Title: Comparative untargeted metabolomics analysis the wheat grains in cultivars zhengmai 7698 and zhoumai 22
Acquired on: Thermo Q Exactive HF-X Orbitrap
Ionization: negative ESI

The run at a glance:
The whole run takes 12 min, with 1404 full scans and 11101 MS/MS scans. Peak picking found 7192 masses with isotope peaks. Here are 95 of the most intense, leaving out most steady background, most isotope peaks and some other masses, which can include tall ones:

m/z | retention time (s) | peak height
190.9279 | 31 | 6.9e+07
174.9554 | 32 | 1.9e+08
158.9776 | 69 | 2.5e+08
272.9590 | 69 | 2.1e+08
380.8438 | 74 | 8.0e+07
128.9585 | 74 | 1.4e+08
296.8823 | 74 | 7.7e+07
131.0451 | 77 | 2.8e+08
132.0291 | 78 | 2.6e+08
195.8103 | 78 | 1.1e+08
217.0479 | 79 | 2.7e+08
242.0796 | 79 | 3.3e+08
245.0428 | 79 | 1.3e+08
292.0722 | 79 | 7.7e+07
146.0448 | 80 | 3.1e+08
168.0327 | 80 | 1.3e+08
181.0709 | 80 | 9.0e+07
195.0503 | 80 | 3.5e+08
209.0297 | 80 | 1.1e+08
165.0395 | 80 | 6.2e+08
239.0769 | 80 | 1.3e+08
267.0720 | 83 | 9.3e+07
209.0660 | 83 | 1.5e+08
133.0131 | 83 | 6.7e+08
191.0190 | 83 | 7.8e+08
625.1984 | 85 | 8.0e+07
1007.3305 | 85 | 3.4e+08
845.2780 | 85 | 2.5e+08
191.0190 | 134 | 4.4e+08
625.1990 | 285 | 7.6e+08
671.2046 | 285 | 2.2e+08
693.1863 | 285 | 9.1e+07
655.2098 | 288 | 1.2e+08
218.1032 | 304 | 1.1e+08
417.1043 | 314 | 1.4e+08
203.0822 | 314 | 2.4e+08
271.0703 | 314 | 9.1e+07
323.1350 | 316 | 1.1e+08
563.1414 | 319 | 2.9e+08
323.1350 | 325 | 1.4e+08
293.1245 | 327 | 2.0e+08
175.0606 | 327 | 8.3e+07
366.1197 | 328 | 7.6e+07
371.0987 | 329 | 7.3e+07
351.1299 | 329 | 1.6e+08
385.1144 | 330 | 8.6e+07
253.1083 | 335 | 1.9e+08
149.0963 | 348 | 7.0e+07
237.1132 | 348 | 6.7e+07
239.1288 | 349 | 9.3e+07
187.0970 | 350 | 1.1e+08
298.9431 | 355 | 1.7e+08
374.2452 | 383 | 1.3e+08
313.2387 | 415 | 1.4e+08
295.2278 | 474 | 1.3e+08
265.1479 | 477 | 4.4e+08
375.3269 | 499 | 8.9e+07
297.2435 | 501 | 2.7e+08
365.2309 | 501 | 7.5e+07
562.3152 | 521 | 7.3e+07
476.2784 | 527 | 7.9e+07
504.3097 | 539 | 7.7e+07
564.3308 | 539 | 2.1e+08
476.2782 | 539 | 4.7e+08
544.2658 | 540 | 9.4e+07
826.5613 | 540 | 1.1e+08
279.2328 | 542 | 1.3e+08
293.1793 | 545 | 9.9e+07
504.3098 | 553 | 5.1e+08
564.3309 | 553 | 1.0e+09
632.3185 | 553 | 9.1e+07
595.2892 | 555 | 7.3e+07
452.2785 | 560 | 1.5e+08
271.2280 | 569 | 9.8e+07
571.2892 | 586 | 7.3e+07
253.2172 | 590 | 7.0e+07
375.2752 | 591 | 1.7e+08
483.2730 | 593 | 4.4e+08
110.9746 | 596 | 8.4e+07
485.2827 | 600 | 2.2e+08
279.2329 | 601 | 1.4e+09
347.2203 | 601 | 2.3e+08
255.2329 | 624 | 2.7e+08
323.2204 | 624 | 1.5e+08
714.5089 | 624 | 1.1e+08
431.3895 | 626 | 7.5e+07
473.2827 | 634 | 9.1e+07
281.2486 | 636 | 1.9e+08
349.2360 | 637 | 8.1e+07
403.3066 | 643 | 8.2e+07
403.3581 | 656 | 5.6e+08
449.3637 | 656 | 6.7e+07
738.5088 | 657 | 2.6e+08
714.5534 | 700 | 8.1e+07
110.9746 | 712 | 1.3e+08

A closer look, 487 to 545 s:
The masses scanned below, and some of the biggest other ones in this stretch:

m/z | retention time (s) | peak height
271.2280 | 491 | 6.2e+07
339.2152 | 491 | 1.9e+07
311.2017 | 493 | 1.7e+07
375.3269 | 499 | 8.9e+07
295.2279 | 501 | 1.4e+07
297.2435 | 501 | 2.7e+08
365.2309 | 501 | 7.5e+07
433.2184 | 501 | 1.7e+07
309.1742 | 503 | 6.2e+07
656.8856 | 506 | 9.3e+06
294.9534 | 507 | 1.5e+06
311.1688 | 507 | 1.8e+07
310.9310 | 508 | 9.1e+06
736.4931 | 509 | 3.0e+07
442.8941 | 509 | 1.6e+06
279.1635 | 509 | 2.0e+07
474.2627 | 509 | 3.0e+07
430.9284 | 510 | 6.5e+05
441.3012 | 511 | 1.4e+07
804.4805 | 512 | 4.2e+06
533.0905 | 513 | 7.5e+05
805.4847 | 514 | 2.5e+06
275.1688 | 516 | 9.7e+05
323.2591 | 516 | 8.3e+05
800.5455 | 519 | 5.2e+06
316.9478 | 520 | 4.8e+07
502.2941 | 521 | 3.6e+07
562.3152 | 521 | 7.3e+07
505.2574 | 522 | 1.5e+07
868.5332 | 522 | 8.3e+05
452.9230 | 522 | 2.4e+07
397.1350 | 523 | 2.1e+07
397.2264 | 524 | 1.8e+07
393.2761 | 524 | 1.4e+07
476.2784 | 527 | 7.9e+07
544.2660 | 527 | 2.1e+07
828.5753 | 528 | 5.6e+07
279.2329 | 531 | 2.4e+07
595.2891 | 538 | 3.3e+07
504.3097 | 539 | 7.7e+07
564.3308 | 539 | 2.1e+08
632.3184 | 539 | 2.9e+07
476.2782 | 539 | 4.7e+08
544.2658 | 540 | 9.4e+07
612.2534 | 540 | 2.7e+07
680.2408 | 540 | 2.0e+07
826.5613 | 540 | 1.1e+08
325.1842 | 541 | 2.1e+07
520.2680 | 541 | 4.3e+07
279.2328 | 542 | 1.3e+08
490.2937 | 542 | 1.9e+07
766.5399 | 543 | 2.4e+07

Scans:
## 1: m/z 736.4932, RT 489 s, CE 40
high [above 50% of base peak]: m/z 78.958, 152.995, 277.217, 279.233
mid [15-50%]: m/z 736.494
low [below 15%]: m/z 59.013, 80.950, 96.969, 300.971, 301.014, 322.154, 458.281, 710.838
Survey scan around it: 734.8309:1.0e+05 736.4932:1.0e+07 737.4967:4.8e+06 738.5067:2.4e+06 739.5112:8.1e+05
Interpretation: Best ion formula, uncertain: C41H71NO8P-. A better scan would help confirm this.

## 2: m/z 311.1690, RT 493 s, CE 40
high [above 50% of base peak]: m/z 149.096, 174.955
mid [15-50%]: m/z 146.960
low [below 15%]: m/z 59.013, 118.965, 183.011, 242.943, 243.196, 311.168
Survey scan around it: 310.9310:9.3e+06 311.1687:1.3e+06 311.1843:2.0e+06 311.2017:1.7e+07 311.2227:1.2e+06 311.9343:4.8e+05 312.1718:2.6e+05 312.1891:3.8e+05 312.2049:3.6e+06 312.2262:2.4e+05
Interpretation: Best ion formula, uncertain: C17H27O3S-. The call may need more than this one scan. The spectrum may be mixed.
Fragment ions: 59.013 C2H3O2- | 149.096 C10H13O- | 311.168 C17H27O3S- (precursor)
Candidates for C17H28O3S [M-H]-, with the chance of each: 4-undecan-3-ylbenzenesulfonic acid, CCCCCCCCC(CC)c1ccc(S(=O)(=O)O)cc1, p=0.08 | CCCCCCCCC(C)(C)c1ccc(S(=O)(=O)O)cc1 (in silico), p=0.04 | none of these, p=0.88

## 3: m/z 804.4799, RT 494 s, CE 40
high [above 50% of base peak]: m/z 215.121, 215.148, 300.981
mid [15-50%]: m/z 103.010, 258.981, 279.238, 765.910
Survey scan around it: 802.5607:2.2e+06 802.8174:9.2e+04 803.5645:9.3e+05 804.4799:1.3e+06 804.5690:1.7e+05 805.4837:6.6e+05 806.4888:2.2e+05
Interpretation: Best ion formula, uncertain: C42H72NNaO10P-. Another ion of the same compound would help confirm this.

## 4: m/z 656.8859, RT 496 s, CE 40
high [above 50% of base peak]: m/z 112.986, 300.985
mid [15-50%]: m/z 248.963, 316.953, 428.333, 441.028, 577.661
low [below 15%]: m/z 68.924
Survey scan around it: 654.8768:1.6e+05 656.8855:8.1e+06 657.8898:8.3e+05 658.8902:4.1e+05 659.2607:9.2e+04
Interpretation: Likely inorganic or metal-containing ion.

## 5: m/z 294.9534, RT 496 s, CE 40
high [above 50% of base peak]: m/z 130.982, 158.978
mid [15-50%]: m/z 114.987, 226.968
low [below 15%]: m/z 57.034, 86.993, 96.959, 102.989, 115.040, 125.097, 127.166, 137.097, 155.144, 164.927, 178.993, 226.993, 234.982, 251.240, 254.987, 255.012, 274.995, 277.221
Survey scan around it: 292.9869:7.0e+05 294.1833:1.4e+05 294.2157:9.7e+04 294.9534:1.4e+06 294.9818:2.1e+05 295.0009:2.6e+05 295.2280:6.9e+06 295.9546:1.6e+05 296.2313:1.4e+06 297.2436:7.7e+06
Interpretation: Likely inorganic or metal-containing ion. The spectrum may be mixed.

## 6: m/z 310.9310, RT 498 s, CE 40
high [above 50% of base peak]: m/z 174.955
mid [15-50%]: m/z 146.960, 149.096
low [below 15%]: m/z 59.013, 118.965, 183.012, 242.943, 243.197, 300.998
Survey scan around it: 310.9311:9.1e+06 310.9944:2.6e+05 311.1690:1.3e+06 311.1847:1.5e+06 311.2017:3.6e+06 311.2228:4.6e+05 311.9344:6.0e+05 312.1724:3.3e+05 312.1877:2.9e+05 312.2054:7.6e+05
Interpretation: Likely inorganic or metal-containing ion.

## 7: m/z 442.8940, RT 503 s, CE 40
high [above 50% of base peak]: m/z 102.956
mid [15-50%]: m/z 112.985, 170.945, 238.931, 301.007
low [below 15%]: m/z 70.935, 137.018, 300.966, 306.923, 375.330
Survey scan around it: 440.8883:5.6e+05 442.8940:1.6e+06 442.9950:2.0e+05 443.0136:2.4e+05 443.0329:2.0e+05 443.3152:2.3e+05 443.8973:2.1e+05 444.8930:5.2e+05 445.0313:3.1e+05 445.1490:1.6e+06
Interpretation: Likely inorganic or metal-containing ion.

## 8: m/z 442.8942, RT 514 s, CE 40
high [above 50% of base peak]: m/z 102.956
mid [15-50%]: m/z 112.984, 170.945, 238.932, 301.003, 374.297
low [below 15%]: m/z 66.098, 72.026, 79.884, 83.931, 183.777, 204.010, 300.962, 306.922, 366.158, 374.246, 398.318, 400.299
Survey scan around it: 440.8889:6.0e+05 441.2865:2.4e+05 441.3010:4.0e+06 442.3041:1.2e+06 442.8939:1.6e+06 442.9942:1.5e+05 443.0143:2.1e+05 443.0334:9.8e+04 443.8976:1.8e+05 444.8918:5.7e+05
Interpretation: Likely inorganic or metal-containing ion. The spectrum may be mixed.

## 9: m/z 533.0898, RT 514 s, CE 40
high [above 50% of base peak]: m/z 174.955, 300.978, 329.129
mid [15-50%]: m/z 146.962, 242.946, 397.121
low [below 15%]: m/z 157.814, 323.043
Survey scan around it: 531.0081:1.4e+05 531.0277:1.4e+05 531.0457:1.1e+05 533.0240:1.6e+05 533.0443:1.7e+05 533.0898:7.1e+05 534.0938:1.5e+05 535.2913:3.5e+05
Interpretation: Likely inorganic or metal-containing ion.

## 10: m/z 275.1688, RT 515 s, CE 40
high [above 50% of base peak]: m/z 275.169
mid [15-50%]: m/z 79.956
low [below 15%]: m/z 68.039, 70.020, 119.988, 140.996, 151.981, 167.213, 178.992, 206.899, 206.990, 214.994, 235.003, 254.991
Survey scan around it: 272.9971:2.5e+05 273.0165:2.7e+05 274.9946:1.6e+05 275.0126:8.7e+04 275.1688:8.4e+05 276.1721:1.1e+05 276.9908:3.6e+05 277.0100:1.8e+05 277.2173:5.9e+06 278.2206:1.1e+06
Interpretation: Tentative formulas, best first: C14H27O3S- 0.12. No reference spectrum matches.

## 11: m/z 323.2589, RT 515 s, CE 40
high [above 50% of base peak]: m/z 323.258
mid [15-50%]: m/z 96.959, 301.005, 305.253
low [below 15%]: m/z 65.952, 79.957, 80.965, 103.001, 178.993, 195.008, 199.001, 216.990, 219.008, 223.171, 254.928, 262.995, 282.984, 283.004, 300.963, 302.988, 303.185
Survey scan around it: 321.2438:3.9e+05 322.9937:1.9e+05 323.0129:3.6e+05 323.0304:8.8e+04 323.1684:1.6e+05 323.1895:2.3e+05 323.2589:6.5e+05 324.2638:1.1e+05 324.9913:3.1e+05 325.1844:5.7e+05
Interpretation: Best ion formula, uncertain: C20H35O3-. A better scan would help confirm this. The spectrum may be mixed.

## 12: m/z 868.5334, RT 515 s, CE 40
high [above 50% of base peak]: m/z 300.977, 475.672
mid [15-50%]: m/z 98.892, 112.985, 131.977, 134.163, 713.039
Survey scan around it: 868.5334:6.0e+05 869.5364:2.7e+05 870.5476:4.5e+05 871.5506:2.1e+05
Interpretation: Best ion formula, uncertain: C46H79NO12P-. A better scan would help confirm this. Some main peaks are unassigned, so the spectrum may be mixed.

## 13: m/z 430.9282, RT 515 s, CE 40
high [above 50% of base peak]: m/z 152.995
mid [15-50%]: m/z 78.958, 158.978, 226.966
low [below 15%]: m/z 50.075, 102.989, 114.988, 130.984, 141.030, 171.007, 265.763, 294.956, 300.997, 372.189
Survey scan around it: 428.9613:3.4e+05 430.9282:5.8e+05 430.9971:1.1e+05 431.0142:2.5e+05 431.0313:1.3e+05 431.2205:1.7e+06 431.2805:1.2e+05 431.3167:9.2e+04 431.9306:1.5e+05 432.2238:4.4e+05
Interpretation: Likely inorganic or metal-containing ion. The spectrum may be mixed.

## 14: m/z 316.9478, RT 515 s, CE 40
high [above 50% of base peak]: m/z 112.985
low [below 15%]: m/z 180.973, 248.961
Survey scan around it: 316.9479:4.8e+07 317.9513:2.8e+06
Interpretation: Likely salt cluster ion: C5HO6F6Na2-.

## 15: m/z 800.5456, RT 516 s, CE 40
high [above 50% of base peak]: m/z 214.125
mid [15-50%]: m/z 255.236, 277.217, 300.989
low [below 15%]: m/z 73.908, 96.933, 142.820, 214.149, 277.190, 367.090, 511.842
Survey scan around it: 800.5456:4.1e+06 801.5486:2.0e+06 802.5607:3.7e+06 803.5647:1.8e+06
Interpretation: Composition C43H79NO10P-; not identified further. A better scan would help confirm this.

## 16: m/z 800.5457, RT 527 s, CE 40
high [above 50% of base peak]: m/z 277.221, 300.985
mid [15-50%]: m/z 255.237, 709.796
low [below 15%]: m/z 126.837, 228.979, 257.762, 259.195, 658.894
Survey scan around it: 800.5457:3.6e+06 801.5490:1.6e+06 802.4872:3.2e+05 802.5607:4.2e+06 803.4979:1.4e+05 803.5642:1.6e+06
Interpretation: Best ion formula, uncertain: C43H79NO10P-. Some main peaks are unassigned, so the spectrum may be mixed.

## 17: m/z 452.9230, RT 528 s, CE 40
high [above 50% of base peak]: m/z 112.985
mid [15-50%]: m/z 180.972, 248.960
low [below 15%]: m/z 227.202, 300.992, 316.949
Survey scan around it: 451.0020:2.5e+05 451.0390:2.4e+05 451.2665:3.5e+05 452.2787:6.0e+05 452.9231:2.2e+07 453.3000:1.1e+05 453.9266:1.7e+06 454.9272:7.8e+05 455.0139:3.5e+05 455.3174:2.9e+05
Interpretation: Likely inorganic or metal-containing ion.

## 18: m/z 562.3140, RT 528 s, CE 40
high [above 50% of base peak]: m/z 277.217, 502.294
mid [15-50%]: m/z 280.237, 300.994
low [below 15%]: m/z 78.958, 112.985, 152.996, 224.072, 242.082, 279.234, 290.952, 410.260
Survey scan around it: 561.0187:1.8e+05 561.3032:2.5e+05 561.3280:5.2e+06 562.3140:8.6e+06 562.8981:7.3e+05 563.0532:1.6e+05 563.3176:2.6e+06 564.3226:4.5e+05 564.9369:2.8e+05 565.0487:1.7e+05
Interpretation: Best ion formula, uncertain: C27H49NO9P-. A better scan would help confirm this.

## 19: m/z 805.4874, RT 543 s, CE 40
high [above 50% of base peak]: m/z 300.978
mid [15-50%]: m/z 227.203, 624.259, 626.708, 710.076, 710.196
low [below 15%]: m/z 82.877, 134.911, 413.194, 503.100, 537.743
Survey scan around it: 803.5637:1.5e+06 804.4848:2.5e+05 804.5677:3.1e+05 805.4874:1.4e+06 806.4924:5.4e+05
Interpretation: Best ion formula, uncertain: C41H74O13P-. Some main peaks are unassigned, so the spectrum may be mixed.

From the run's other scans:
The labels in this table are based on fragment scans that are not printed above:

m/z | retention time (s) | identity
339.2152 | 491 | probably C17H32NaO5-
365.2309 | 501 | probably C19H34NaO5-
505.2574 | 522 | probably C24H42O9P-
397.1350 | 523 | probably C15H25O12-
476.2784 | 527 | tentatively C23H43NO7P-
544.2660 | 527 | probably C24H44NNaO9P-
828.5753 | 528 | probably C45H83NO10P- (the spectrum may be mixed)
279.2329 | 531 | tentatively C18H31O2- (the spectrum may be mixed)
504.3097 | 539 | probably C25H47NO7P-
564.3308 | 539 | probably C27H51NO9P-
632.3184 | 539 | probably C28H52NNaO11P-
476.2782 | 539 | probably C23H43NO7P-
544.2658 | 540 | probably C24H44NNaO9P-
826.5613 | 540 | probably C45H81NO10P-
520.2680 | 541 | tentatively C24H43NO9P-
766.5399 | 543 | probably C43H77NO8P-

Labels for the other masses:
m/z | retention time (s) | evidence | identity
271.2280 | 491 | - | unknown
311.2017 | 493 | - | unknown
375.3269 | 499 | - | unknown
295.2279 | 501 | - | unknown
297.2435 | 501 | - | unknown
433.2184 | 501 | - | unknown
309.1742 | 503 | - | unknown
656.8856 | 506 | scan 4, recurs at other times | probably an inorganic or metal-containing ion (perhaps background, or a peak's tail)
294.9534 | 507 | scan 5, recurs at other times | probably an inorganic or metal-containing ion (perhaps background, or a peak's tail)
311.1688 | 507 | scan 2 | tentatively C17H27O3S- (the spectrum may be mixed)
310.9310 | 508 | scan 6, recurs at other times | probably an inorganic or metal-containing ion (perhaps background, or a peak's tail)
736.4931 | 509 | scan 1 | tentatively C41H71NO8P-
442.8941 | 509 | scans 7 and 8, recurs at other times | probably an inorganic or metal-containing ion (perhaps background, or a peak's tail)
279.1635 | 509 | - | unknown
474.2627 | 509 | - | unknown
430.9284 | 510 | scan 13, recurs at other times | probably an inorganic or metal-containing ion (perhaps background, or a peak's tail)
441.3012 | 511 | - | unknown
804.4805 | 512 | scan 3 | tentatively C42H72NNaO10P-
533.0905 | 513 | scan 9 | probably an inorganic or metal-containing ion
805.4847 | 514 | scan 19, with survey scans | probably an isotope peak of 804.4805, and not the ion that its scan alone suggests
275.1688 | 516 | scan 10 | unknown
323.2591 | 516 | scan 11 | tentatively C20H35O3- (the spectrum may be mixed)
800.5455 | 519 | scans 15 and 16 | probably C43H79NO10P-
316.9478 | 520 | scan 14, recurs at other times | probably a salt cluster ion (perhaps background, or a peak's tail)
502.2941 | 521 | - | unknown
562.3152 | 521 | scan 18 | tentatively C27H49NO9P-
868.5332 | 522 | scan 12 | tentatively C46H79NO12P- (the spectrum may be mixed)
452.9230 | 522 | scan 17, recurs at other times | probably an inorganic or metal-containing ion (perhaps background, or a peak's tail)
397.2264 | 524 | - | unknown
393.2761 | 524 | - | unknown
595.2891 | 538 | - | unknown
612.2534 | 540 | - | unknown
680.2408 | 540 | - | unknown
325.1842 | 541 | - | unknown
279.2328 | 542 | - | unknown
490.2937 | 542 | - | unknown